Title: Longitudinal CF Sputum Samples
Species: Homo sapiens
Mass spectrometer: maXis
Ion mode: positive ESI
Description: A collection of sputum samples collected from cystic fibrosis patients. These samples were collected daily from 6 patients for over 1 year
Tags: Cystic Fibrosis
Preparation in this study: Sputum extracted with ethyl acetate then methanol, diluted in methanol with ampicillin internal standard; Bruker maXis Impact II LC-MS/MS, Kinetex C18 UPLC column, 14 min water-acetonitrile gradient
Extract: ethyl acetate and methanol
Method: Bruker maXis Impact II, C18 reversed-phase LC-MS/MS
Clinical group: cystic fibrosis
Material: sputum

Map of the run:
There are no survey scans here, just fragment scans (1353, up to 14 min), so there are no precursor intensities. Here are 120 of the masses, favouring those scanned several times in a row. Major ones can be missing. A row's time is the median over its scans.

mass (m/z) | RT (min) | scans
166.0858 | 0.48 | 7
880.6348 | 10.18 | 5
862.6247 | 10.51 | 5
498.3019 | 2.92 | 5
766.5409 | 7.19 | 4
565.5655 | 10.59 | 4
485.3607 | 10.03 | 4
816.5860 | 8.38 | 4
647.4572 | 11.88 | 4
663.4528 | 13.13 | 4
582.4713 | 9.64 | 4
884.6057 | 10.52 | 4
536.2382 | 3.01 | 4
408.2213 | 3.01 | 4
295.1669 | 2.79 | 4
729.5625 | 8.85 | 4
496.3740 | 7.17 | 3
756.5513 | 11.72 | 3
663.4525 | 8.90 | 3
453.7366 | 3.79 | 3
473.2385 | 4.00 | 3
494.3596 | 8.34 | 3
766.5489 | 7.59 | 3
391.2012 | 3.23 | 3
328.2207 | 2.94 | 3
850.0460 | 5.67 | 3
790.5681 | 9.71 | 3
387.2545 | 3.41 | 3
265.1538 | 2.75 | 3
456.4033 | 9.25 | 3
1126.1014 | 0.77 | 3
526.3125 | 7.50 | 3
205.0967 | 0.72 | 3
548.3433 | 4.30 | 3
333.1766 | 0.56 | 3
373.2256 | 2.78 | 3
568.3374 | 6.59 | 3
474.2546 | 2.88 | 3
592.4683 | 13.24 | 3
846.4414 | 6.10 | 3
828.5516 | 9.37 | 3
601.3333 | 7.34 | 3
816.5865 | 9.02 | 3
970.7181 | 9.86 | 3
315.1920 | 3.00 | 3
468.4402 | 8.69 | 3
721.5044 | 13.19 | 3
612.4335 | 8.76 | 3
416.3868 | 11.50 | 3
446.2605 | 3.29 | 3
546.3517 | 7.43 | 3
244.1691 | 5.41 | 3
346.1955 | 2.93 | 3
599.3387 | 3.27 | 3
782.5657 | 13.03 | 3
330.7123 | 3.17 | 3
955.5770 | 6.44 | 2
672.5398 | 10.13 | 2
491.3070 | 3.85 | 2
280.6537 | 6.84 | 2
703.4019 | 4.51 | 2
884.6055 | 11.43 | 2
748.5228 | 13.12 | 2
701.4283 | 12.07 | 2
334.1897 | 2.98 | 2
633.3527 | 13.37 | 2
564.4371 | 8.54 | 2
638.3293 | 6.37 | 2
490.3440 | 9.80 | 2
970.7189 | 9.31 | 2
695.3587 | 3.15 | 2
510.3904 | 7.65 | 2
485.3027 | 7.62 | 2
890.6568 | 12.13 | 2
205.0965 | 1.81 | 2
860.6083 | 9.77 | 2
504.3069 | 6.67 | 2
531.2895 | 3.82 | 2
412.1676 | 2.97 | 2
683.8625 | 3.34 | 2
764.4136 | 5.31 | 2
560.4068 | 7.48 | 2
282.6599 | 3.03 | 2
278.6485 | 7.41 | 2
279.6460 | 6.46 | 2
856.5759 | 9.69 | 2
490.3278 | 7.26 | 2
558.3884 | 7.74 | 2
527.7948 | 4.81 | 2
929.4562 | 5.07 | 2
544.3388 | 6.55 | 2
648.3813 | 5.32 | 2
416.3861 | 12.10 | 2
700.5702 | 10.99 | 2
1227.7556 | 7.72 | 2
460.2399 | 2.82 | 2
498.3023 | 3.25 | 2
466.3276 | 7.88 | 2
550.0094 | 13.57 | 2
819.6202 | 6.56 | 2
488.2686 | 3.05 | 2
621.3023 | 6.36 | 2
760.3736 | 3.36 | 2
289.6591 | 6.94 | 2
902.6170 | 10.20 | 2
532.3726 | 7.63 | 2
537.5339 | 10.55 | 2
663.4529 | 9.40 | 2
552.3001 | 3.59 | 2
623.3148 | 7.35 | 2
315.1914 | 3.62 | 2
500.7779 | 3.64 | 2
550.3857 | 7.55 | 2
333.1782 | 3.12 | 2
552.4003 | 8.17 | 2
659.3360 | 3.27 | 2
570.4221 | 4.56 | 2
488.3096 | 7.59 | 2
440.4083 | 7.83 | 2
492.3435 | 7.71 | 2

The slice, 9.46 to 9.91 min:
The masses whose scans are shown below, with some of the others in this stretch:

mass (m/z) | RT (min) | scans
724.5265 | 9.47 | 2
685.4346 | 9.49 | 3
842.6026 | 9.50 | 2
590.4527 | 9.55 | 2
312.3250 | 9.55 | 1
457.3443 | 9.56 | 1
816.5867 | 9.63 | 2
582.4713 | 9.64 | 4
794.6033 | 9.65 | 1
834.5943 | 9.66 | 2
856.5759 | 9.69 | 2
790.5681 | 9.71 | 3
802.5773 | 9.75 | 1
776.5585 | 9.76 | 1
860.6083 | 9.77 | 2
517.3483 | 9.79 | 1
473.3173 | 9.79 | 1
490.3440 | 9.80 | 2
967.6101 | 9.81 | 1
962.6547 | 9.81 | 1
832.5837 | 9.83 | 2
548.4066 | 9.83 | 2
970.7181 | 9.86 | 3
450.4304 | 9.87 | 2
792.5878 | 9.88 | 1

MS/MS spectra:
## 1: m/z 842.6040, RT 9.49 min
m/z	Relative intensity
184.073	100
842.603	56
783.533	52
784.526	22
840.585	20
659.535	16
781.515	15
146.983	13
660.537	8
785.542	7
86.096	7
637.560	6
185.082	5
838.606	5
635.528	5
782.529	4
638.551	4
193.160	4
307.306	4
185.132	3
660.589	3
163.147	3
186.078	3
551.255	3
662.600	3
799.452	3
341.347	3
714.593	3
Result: A weak lead: PC 42:7, C50H86NO8P, [M+H-H2O]+. Estimated probability 0.58.
Peaks: m/z 86.096 C5H12N+ | m/z 146.983 C4H4O4P+ | m/z 184.073 C5H15NO4P+ | m/z 783.533 C47H76O7P+ (loss of C3H9N) | m/z 784.526 C46H75NO7P+ (loss of C4H10) | m/z 785.542 C47H78O7P+ (loss of C3H7N) | m/z 842.603 C50H85NO7P+ (precursor)

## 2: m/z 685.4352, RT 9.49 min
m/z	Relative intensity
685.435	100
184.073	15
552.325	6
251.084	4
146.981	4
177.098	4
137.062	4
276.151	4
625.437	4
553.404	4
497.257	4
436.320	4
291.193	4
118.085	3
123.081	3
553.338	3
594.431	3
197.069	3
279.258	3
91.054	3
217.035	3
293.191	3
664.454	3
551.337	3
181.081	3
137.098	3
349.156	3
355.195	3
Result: Fragments with one fitting formula: 123.081 C8H11O+, 91.054 C7H7+. Possible markers: 91.054 (benzyl or tropylium).

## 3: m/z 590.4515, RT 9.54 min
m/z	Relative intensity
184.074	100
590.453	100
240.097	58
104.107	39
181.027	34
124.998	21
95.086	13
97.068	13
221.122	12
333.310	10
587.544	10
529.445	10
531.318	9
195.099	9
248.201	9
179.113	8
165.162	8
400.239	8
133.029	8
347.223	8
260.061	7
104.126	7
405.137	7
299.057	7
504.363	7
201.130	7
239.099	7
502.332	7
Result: A weak lead: LPC O-24:2, C32H64NO6P, [M+H]+.

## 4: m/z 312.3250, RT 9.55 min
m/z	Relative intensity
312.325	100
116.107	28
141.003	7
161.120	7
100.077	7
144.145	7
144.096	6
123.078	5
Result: Ion formula probably C20H42NO+.

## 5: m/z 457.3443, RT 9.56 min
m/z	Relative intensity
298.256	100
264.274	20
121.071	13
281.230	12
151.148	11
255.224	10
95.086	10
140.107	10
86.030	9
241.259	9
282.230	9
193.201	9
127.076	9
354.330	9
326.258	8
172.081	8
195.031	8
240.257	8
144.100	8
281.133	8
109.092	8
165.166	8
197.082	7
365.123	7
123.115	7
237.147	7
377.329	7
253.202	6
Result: Ion C25H49N2O3S+, likely [M+H]+ of C25H48N2O3S; structure open. Estimated probability 0.90. Likely class: Carboxylic acids and derivatives. A better scan would help confirm this.
Peaks: m/z 95.086 C7H11+ | m/z 127.076 C7H11O2+ | m/z 140.107 C8H14NO+ | m/z 151.148 C11H19+ | m/z 237.147 C14H21O3+ | m/z 281.230 C18H33S+ (loss of C7H16N2O3) | m/z 298.256 C18H36NS+ (loss of C7H13NO3)

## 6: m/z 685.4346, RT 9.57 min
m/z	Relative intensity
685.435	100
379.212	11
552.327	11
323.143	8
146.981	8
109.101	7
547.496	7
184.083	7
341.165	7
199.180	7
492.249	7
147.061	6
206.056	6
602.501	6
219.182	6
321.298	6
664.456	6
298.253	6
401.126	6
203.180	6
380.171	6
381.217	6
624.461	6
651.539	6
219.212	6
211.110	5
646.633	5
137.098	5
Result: Ion formula probably C42H63NaO4P+. Another ion of the same compound would help confirm this.

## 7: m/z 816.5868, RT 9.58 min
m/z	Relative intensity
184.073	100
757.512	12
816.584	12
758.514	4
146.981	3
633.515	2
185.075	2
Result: Ion formula probably C46H84NNaO7P+. Estimated probability 0.85. Likely class: Glycerophospholipids.
Peaks: m/z 757.512 C43H75NaO7P+ (loss of C3H9N) | m/z 816.584 C46H84NNaO7P+ (precursor)

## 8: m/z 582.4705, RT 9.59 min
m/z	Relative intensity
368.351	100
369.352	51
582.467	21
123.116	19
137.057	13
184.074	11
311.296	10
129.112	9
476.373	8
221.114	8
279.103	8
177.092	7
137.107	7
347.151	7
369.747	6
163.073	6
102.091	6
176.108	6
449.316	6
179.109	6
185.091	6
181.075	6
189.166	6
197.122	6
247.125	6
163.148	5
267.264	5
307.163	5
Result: Ion formula probably C34H64NO6+. A better scan would help confirm this. Estimated probability 0.76.
Peaks: m/z 102.091 C5H12NO+ | m/z 123.116 C9H15+ | m/z 163.148 C12H19+ | m/z 368.351 C23H46NO2+ | m/z 582.467 C34H64NO6+ (precursor)

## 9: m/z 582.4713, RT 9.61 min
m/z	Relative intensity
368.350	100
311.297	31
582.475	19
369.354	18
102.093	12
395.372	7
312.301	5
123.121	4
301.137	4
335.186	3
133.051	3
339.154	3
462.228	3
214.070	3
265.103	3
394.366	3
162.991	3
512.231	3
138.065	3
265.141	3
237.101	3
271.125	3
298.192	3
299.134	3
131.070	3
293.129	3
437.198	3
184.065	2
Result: Ion formula probably C34H64NO6+. Estimated probability 0.59.
Peaks: m/z 368.350 C23H46NO2+ | m/z 582.475 C34H64NO6+ (precursor)

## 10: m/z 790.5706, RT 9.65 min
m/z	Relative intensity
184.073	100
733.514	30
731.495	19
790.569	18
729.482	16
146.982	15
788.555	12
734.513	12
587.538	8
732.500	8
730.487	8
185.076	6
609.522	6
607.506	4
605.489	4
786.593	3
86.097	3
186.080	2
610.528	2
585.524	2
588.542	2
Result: Ion formula probably C44H82NNaO7P+. Estimated probability 0.74. Likely class: Glycerophospholipids.
Peaks: m/z 146.982 C2H5NaO4P+ | m/z 731.495 C41H73NaO7P+ (loss of C3H9N) | m/z 733.514 C41H75NaO7P+ (loss of C3H7N) | m/z 790.569 C44H82NNaO7P+ (precursor)

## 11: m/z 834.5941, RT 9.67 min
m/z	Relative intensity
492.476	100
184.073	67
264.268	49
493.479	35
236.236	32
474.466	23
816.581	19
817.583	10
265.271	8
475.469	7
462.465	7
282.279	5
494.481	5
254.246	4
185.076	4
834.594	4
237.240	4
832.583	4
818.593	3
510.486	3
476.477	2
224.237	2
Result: [M+H]+ of PC 40:6, C48H84NO8P (rule-based lipid annotation).
Peaks: m/z 184.073 C5H15NO4P+ | m/z 236.236 C16H30N+ | m/z 264.268 C18H34N+ | m/z 282.279 C18H36NO+ | m/z 462.465 C31H60NO+ | m/z 474.466 C32H60NO+ | m/z 492.476 C32H62NO2+ | m/z 834.594 C48H85NO8P+ (precursor)

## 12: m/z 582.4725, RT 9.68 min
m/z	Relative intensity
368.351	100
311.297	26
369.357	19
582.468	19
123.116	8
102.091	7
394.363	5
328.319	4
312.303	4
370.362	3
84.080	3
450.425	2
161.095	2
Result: Ion formula probably C34H64NO6+. A better scan would help confirm this. Estimated probability 0.78.
Peaks: m/z 102.091 C5H12NO+ | m/z 123.116 C9H15+ | m/z 368.351 C23H46NO2+ | m/z 582.468 C34H64NO6+ (precursor)

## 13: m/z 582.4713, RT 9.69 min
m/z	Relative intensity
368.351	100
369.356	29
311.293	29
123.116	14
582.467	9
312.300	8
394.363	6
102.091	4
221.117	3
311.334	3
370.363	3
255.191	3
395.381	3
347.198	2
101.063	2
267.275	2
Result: Ion formula probably C34H64NO6+. A better scan would help confirm this. Estimated probability 0.78.
Peaks: m/z 102.091 C5H12NO+ | m/z 123.116 C9H15+ | m/z 311.293 C20H39O2+ | m/z 368.351 C23H46NO2+ | m/z 582.467 C34H64NO6+ (precursor)

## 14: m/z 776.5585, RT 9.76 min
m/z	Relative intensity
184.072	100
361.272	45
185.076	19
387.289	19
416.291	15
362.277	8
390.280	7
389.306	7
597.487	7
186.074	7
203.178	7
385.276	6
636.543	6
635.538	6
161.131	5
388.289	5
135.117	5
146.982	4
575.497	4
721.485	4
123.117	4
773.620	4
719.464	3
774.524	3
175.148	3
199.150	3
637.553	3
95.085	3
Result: Ion formula probably C45H79NO7P+. Estimated probability 0.86. Likely class: Glycerophospholipids.
Peaks: m/z 135.117 C10H15+ | m/z 161.131 C12H17+ | m/z 184.072 C5H15NO4P+ | m/z 361.272 C23H37O3+ | m/z 387.289 C25H39O3+ | m/z 389.306 C25H41O3+ | m/z 390.280 C27H36NO+ | m/z 416.291 C22H43NO4P+ | m/z 635.538 C43H71O3+ (loss of C2H8NO4P)

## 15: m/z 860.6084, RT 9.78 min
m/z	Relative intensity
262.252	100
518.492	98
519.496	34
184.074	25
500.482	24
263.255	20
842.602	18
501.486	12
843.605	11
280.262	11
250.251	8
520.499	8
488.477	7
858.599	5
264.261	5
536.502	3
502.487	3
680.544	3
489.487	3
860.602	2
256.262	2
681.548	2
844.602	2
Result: A weak lead: Hex2Cer 34:2;O2, C46H85NO13, [M+H]+. Estimated probability 0.77.
Peaks: m/z 250.251 C17H32N+ | m/z 262.252 C18H32N+ | m/z 280.262 C18H34NO+ | m/z 500.482 C34H62NO+ | m/z 501.486 C31H65O4+ | m/z 518.492 C34H64NO2+ | m/z 843.605 C46H85NO12+•

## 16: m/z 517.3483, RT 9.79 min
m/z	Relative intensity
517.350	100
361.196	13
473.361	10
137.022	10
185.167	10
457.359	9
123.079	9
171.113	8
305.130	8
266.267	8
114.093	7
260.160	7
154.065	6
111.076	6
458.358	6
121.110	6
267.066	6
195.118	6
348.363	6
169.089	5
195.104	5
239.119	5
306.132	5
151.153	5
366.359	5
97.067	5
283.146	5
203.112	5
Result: Ion formula probably C31H49O6+. A better scan would help confirm this.

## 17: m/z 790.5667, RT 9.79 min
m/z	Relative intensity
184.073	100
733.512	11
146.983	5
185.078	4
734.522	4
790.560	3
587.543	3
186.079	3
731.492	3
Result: Ion formula probably C44H82NNaO7P+. Estimated probability 0.70. Likely class: Glycerophospholipids. A better scan would help confirm this.
Peaks: m/z 733.512 C41H75NaO7P+ (loss of C3H7N)

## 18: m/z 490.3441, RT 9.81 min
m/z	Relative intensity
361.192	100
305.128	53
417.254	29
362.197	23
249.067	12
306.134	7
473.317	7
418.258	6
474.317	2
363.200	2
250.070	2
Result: Ion formula probably C29H49NO3P+. Estimated probability 0.76. Likely class: Benzene and substituted derivatives. A better scan would help confirm this.
Peaks: m/z 249.067 C13H14O3P+ | m/z 305.128 C17H22O3P+ (loss of C12H27N) | m/z 361.192 C21H30O3P+ (loss of C8H19N) | m/z 417.254 C25H38O3P+ (loss of C4H11N) | m/z 473.317 C29H46O3P+ (loss of NH3)
Ranked candidates for C29H45O3P [M+NH4]+: bis(2,4-ditert-butylphenyl) methyl phosphite, COP(Oc1ccc(C(C)(C)C)cc1C(C)(C)C)Oc1ccc(C(C)(C)C)cc1C(C)(C)C: 29% | CC(C)(C)c1ccc(OP(C)(=O)Oc2ccc(C(C)(C)C)cc2C(C)(C)C)c(C(C)(C)C)c1: 8% | not listed: 63%

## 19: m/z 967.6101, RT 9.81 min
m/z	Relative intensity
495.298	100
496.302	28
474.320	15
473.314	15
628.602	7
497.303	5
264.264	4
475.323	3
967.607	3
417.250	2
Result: Ion formula probably C58H90NaO6P2+. Another ion of the same compound would help confirm this. Estimated probability 0.69.

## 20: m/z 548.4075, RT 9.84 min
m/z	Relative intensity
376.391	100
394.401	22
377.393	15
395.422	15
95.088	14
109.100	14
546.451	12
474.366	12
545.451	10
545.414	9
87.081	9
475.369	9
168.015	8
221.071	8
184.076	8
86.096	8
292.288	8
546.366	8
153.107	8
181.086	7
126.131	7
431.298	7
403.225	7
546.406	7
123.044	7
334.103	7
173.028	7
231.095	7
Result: Ion formula probably C29H59NO6P+. A better scan would help confirm this.

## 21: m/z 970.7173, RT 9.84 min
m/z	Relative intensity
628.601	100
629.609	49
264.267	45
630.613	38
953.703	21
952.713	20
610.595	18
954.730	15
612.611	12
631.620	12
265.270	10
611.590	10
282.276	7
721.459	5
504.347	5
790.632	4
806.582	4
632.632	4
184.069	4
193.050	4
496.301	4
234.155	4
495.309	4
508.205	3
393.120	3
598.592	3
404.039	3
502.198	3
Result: Ion C54H100NO13+, likely [M+H]+ of C54H99NO13; structure open. Estimated probability 0.89. Likely class: Sphingolipids. A better scan would help confirm this.
Peaks: m/z 264.267 C18H34N+ | m/z 504.347 C33H46NO3+ | m/z 628.601 C42H78NO2+ | m/z 632.632 C42H82NO2+ | m/z 790.632 C51H84NO5+

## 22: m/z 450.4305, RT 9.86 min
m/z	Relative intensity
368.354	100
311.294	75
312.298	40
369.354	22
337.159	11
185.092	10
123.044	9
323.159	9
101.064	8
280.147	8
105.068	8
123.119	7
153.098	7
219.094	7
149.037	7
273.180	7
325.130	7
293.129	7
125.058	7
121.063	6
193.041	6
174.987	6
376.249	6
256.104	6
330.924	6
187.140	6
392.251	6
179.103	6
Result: Ion formula probably C29H56NO2+. A better scan would help confirm this.

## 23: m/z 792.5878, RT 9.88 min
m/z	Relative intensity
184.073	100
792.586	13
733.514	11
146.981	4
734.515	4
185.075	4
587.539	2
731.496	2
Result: Ion formula probably C46H83NO7P+. Estimated probability 0.86. Likely class: Glycerophospholipids. A better scan would help confirm this.
Peaks: m/z 184.073 C5H15NO4P+ | m/z 733.514 C43H74O7P+ (loss of C3H9N) | m/z 792.586 C46H83NO7P+ (precursor)

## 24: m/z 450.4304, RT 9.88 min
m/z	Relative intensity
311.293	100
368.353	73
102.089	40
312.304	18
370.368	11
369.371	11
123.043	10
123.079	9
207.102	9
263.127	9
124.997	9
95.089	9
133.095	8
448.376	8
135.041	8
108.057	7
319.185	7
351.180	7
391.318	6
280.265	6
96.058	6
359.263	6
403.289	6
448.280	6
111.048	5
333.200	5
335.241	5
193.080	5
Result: Ion formula probably C29H56NO2+. Estimated probability 0.59.
Peaks: m/z 123.043 C7H7O2+ | m/z 311.293 C20H39O2+ (loss of C9H17N) | m/z 368.353 C23H46NO2+ (loss of C6H10) | m/z 369.371 C24H49O2+ (loss of C5H7N) | m/z 370.368 C23H48NO2+ (loss of C6H8)

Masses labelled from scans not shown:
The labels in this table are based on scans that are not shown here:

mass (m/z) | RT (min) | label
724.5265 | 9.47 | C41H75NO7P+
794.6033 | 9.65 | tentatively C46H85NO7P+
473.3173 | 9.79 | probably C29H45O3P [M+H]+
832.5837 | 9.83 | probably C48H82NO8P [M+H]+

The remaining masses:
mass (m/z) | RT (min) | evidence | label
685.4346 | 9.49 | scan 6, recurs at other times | tentatively C42H63NaO4P+ (perhaps background, or a peak's tail)
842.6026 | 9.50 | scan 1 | tentatively PC 42:7, C50H86NO8P [M+H-H2O]+
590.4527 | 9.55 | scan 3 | tentatively LPC O-24:2, C32H64NO6P [M+H]+
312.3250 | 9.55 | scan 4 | tentatively C20H42NO+
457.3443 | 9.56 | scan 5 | probably C25H48N2O3S [M+H]+
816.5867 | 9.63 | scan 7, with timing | tentatively C46H84NNaO7P+, though it may just be [M+H-H2O]+ of the molecule that gives 834.5943 (PC 40:6)
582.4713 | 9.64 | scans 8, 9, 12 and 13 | tentatively C34H64NO6+
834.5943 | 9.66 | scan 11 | PC 40:6, C48H84NO8P [M+H]+
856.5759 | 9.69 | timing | probably [M+Na]+ of the molecule that gives 834.5943 (PC 40:6)
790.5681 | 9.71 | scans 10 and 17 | tentatively C44H82NNaO7P+
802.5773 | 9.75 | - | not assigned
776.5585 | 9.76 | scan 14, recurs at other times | tentatively C45H79NO7P+ (perhaps background, or a peak's tail)
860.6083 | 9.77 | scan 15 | tentatively Hex2Cer 34:2;O2, C46H85NO13 [M+H]+
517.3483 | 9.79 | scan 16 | tentatively C31H49O6+
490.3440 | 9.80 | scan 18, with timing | probably [M+NH4]+ of the molecule that gives 473.3173 (C29H45O3P)
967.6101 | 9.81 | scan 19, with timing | probably [2M+Na]+ of the molecule that gives 473.3173 (C29H45O3P)
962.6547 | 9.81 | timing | probably [2M+NH4]+ of the molecule that gives 473.3173 (C29H45O3P)
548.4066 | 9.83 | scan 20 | tentatively C29H59NO6P+
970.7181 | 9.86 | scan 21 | probably C54H99NO13 [M+H]+
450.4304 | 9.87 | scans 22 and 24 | tentatively C29H56NO2+
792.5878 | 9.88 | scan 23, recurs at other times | tentatively C46H83NO7P+ (perhaps background, or a peak's tail)

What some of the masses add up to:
- At 9.66 min, 2 masses probably come from one molecule, PC 40:6 (C48H84NO8P): 834.5943 [M+H]+ and 856.5759 [M+Na]+.
- At 9.79 min, 4 masses probably come from one molecule, C29H45O3P: 473.3173 [M+H]+, 490.3440 [M+NH4]+, 967.6101 [2M+Na]+ and 962.6547 [2M+NH4]+.